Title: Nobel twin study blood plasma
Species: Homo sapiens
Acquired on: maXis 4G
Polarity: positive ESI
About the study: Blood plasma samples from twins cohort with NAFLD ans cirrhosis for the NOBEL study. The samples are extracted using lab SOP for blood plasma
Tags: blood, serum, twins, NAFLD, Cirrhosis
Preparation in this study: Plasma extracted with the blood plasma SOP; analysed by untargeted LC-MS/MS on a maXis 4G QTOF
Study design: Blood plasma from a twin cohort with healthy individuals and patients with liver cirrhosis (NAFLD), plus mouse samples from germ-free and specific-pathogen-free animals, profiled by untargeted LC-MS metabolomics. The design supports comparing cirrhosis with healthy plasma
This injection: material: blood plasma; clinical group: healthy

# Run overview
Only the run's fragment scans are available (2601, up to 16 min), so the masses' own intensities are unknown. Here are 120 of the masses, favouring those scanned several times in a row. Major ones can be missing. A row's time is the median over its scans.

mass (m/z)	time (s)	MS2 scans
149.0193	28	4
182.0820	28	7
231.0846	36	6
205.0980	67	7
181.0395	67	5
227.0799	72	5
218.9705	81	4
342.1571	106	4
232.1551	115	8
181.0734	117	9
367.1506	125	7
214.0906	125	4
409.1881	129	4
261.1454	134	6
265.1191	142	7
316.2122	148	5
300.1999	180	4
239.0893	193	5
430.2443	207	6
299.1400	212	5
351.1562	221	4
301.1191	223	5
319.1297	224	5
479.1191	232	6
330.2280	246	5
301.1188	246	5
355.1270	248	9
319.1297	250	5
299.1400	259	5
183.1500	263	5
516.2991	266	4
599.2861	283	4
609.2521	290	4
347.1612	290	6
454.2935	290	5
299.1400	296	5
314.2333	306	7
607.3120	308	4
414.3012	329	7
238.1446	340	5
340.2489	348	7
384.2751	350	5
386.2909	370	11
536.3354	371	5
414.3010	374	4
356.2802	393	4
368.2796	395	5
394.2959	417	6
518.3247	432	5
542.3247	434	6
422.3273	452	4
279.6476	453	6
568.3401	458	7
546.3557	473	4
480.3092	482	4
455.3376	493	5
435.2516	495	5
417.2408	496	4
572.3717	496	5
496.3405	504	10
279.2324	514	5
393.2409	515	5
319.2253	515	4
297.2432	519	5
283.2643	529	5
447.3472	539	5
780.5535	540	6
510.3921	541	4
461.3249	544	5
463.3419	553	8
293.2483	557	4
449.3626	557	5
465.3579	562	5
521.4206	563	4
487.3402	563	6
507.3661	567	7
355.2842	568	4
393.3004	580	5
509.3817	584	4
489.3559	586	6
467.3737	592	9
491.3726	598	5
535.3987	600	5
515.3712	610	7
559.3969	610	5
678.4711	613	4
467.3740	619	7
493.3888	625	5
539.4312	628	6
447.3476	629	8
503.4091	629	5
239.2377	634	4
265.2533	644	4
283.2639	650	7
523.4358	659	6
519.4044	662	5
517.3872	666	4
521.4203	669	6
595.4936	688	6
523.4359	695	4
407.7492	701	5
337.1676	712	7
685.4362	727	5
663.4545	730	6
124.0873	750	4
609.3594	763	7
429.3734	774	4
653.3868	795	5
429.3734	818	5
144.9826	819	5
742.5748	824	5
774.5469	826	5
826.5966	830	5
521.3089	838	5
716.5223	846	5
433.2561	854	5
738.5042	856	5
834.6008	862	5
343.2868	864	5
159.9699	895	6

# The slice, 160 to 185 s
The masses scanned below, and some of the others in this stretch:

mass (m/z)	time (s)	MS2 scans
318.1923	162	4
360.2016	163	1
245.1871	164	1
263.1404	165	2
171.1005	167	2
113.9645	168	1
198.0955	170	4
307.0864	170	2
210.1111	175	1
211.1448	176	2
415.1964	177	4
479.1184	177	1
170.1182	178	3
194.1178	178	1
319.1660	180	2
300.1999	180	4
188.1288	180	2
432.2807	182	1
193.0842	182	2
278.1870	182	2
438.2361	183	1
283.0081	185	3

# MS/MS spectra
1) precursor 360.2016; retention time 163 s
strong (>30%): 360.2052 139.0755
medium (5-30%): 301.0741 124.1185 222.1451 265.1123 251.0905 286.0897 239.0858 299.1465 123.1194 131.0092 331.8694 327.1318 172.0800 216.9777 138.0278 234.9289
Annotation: Not annotated.

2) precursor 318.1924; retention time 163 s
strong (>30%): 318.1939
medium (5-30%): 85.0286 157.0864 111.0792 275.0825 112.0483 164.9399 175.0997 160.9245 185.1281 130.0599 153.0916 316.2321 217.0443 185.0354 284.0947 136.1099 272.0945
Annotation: Ion formula C15H28NO6+; adduct and structure open. This scan alone may not settle the call.

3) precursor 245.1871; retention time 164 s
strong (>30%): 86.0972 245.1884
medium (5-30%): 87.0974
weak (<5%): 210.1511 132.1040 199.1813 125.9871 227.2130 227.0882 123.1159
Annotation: C12H25N2O3+; most likely C12H24N2O3 as [M+H]+. No structure assigned. This scan alone may not settle the call.
Ranked candidates for C12H24N2O3 [M+H]+:
  Leucylleucine, CC(C)CC(N)C(=O)NC(CC(C)C)C(=O)O, p=0.24
  H-Leu-Ile-OH, CCC(C)C(NC(=O)C(N)CC(C)C)C(=O)O, p=0.09
  H-Ile-Leu-OH, CCC(C)C(N)C(=O)NC(CC(C)C)C(=O)O, p=0.04
  something else, p=0.63
Peak assignments:
  245.1884 precursor
  86.0972 C5H12N+

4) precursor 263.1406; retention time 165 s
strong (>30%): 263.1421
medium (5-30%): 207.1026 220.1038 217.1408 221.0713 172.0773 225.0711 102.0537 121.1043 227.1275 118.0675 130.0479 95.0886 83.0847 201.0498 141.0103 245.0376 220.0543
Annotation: Best ion formula, uncertain: C14H19N2O3+. This scan alone may not settle the call. Some main peaks are unassigned, so the spectrum may be mixed.

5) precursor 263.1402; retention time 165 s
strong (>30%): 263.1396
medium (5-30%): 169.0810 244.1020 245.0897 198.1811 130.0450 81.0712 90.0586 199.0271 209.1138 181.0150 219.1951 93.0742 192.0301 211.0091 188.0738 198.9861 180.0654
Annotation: Best ion formula, uncertain: C14H19N2O3+. This scan alone may not settle the call. Some main peaks are unassigned, so the spectrum may be mixed.

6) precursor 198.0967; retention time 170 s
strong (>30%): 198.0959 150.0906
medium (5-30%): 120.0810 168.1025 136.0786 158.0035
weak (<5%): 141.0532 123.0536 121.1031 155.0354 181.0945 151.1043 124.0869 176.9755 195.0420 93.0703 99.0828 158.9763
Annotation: Low-mass fragments fit 124.0869 C6H10N3+, 120.0810 C8H10N+, 93.0703 C7H9+. Possible markers: 120.0810 (phenylalanine immonium).

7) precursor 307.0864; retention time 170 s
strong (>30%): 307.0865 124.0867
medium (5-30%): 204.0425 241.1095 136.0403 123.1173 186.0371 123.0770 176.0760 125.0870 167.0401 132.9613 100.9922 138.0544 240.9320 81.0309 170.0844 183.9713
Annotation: C13H15N4O3S+; most likely C13H14N4O3S as [M+H]+. No structure assigned. This scan alone may not settle the call.
Ranked candidates for C13H14N4O3S [M+H]+:
  Cc1cc(C)nc(NS(=O)(=O)c2ccc(NC=O)cc2)n1, p=0.15
  formylsulfamethin, Cc1cc(NS(=O)(=O)c2ccc(NC=O)cc2)nc(C)n1, p=0.08
  C=Nc1ccc(S(=O)(=O)Nc2nc(C)cc(C)n2)cc1O (in silico), p=0.05
  something else, p=0.72
Peak assignments:
  307.0865 precursor
  241.1095 C13H13N4O+ loss of H2O2S
  204.0425 C9H6N3O3+
  186.0371 C11H8NS+
  170.0844 C11H10N2+•
  167.0401 C6H7N4S+
  138.0544 C5H6N4O+•
  136.0403 C7H6NO2+
  124.0867 C6H10N3+

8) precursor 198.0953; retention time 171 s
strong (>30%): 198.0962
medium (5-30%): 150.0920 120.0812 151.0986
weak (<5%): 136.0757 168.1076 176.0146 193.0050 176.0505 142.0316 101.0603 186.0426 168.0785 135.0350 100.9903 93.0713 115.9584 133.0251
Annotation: Best ion formula, uncertain: C10H16NOS+.

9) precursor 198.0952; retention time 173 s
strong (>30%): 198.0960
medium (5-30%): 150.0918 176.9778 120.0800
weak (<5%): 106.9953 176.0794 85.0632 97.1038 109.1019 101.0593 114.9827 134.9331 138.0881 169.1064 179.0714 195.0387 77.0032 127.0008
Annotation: Losses from the precursor: CH4S to 150.0918. Low-mass fragments fit 109.1019 C8H13+.

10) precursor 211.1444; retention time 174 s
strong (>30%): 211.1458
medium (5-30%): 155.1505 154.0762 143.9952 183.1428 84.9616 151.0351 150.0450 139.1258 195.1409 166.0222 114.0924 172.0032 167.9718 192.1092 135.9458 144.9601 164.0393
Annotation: Best ion formula, uncertain: C11H19N2O2+.

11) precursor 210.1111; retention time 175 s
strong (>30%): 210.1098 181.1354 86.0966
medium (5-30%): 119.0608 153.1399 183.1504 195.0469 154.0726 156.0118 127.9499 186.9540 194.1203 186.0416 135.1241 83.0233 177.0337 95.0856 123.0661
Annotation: Best ion formula, uncertain: C9H17NNaO3+. This ion alone may not settle the call. Some main peaks are unassigned, so the spectrum may be mixed.

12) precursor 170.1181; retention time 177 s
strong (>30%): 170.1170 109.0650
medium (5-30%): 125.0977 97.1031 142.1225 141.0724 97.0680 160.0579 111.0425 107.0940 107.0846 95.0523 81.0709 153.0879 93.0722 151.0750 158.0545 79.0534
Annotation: C9H16NO2+; most likely C9H15NO2 as [M+H]+. No structure assigned.

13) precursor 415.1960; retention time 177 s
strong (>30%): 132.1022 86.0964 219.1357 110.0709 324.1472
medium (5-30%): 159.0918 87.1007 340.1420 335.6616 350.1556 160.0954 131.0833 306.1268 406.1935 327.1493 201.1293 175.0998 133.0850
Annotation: Low-mass fragments fit 159.0918 C10H11N2+, 110.0709 C5H8N3+, 86.0964 C5H12N+. Possible markers: 159.0918 (tryptophan immonium), 110.0709 (histidine immonium), 86.0964 (leucine or isoleucine immonium).

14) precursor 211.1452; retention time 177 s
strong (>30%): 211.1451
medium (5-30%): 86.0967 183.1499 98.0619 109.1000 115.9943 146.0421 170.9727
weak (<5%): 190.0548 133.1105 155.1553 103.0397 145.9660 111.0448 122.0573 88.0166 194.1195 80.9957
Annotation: Best ion formula, uncertain: C11H19N2O2+.

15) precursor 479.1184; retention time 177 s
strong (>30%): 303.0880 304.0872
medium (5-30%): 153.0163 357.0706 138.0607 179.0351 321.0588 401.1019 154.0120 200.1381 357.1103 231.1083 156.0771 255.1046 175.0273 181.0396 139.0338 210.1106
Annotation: Losses from the precursor: C6H8O6 to 303.0880. Low-mass fragments fit 156.0771 C6H10N3O2+.

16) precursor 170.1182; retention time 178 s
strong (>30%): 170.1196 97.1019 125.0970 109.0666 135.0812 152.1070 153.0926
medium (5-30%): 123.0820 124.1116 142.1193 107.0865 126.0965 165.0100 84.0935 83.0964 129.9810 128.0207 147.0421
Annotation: C9H16NO2+; most likely C9H15NO2 as [M+H]+. No structure assigned.
Ranked candidates:
  8-amino-7-oxononanoic acid, CC(N)C(=O)CCCCCC(=O)O as [M+H-H2O]+, p=0.07
  9-amino-9-oxononanoic acid, NC(=O)CCCCCCCC(=O)O as [M+H-H2O]+, p=0.05
  1-(aminomethyl)-5-methyl-8-oxabicyclo[3.2.1]octan-3-one, CC12CCC(CN)(CC(=O)C1)O2 as [M+H]+, p=0.03
  something else, p=0.85
Peak assignments:
  170.1196 precursor
  153.0926 C9H13O2+ loss of NH3
  152.1070 C9H14NO+ loss of H2O
  135.0812 C9H11O+ loss of H2O + NH3
  125.0970 C8H13O+ loss of CH3NO
  124.1116 C8H14N+ loss of CH2O2
  123.0820 C8H11O+ loss of CH5NO
  107.0865 C8H11+ loss of CH5NO2
  97.1019 C7H13+ loss of C2H3NO2

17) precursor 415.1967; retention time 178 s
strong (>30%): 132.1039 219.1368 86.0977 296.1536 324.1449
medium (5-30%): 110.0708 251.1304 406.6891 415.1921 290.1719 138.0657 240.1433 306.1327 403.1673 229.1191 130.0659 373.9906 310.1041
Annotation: Low-mass fragments fit 130.0659 C9H8N+, 86.0977 C5H12N+. Possible markers: 86.0977 (leucine or isoleucine immonium).

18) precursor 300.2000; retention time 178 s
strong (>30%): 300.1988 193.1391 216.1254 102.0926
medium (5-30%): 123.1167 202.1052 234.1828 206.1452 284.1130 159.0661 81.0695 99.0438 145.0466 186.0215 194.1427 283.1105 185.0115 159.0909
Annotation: Low-mass fragments fit 123.1167 C9H15+, 102.0926 C5H12NO+, 81.0695 C6H9+.

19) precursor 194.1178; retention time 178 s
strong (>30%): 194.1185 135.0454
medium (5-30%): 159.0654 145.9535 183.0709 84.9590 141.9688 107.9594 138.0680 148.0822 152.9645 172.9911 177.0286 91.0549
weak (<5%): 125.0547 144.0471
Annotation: Best ion formula, uncertain: C11H16NO2+.

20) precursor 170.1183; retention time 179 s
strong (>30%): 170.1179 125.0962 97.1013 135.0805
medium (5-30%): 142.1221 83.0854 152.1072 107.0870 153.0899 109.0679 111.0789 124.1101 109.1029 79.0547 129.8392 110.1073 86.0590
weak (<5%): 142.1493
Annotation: Ion formula C9H16NO2+; adduct and structure open. This scan alone may not settle the call.
Peak assignments:
  170.1179 precursor
  152.1072 C9H14NO+ loss of H2O
  135.0805 C9H11O+ loss of H2O + NH3
  125.0962 C8H13O+ loss of CH3NO
  107.0870 C8H11+ loss of CH5NO2
  97.1013 C7H13+ loss of C2H3NO2
  83.0854 C6H11+ loss of C3H5NO2
  79.0547 C6H7+ loss of C3H9NO2

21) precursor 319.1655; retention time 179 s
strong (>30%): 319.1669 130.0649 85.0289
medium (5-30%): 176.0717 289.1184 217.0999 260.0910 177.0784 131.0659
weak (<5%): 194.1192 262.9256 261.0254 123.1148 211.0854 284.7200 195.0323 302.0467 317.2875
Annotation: [M+H]+ of C17H22N2O4; best candidate, uncertain: C[N+](C)(C)CC(CC(=O)[O-])OC(=O)Cc1c[nH]c2ccccc12.
Ranked candidates for C17H22N2O4 [M+H]+:
  C[N+](C)(C)CC(CC(=O)[O-])OC(=O)Cc1c[nH]c2ccccc12, p=0.68
  something else, p=0.32
Peak assignments:
  319.1669 precursor
  289.1184 C15H17N2O4+ loss of C2H6
  194.1192 C11H16NO2+
  176.0717 C10H10NO2+
  130.0649 C9H8N+
  85.0289 C4H5O2+

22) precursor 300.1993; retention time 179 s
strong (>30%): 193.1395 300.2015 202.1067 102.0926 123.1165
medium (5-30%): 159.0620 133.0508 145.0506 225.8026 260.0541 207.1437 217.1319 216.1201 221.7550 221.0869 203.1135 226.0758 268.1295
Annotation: Low-mass fragments fit 123.1165 C9H15+, 102.0926 C5H12NO+.

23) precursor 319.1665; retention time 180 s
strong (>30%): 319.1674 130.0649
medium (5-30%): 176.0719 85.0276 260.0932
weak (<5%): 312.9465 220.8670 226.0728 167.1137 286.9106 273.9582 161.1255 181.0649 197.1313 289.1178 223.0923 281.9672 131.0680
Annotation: C17H23N2O4+; most likely C17H22N2O4 as [M+H]+. No structure assigned.
Ranked candidates for C17H22N2O4 [M+H]+:
  C[N+](C)(C)CC(CC(=O)[O-])OC(=O)Cc1c[nH]c2ccccc12, p=0.31
  something else, p=0.69
Peak assignments:
  319.1674 precursor
  289.1178 C15H17N2O4+ loss of C2H6
  260.0932 C14H14NO4+ loss of C3H9N
  176.0719 C10H10NO2+
  130.0649 C9H8N+

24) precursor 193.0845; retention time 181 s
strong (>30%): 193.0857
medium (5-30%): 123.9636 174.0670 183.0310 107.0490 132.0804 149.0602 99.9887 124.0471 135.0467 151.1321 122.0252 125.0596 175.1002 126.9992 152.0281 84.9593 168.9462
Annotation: Ion formula C9H14NaO3+; adduct and structure open. This ion alone may not settle the call.

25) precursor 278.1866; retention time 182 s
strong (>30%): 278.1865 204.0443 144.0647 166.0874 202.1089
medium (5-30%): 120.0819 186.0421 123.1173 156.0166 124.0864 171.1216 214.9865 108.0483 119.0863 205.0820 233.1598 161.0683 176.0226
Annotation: Low-mass fragments fit 123.1173 C9H15+, 120.0819 C8H10N+, 119.0863 C9H11+. Possible markers: 120.0819 (phenylalanine immonium).

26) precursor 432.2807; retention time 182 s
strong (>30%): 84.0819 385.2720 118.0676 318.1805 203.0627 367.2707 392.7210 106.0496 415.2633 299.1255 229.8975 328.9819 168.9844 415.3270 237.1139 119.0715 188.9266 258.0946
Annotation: Ion formula C18H42NO10+; adduct and structure open. This scan alone may not settle the call. Some main peaks are unassigned, so the spectrum may be mixed.

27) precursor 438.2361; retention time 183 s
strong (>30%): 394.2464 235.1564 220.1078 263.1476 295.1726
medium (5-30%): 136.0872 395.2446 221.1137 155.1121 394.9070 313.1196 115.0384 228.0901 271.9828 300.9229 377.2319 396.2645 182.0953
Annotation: Losses from the precursor: CO2 to 394.2464, C8H13NO5 to 235.1564. Low-mass fragments fit 136.0872 C7H10N3+.

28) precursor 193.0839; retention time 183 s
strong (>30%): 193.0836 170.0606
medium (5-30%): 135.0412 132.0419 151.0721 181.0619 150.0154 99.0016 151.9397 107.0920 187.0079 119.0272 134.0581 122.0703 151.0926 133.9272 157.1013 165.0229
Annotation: Ion formula C9H14NaO3+; adduct and structure open. This ion alone may not settle the call.

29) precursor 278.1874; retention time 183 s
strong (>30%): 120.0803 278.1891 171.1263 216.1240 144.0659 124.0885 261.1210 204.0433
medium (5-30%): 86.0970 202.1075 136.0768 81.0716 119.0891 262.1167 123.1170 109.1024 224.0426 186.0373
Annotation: Low-mass fragments fit 136.0768 C8H10NO+, 123.1170 C9H15+, 109.1024 C8H13+, 86.0970 C5H12N+. Possible markers: 136.0768 (tyrosine immonium), 86.0970 (leucine or isoleucine immonium).

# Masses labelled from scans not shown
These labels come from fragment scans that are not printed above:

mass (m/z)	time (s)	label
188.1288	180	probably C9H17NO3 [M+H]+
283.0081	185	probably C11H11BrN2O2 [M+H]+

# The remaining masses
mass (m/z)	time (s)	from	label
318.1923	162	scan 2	probably C15H28NO6+
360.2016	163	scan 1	unknown
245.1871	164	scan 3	probably C12H24N2O3 [M+H]+
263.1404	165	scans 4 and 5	tentatively C14H19N2O3+ (the spectrum may be mixed)
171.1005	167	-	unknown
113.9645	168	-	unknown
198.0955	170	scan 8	tentatively C10H16NOS+
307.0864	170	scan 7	probably C13H14N4O3S [M+H]+
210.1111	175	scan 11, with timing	probably [M+Na]+ of the molecule that gives 188.1288 (C9H17NO3)
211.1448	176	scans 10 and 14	tentatively C11H19N2O2+
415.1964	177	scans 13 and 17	unknown
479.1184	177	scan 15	unknown
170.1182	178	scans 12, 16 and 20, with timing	probably [M+H-H2O]+ of the molecule that gives 188.1288 (C9H17NO3)
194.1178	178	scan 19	tentatively C11H16NO2+
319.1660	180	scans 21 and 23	tentatively C[N+](C)(C)CC(CC(=O)[O-])OC(=O)Cc1c[nH]c2ccccc12, C17H22N2O4 [M+H]+
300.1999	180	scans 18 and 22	unknown
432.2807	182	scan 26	probably C18H42NO10+ (the spectrum may be mixed)
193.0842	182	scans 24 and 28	probably C9H14NaO3+
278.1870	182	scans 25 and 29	unknown
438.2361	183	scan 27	unknown

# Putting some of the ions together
- At 180 s, 3 masses probably come from one molecule, C9H17NO3: 188.1288 [M+H]+, 210.1111 [M+Na]+ and 170.1182 [M+H-H2O]+.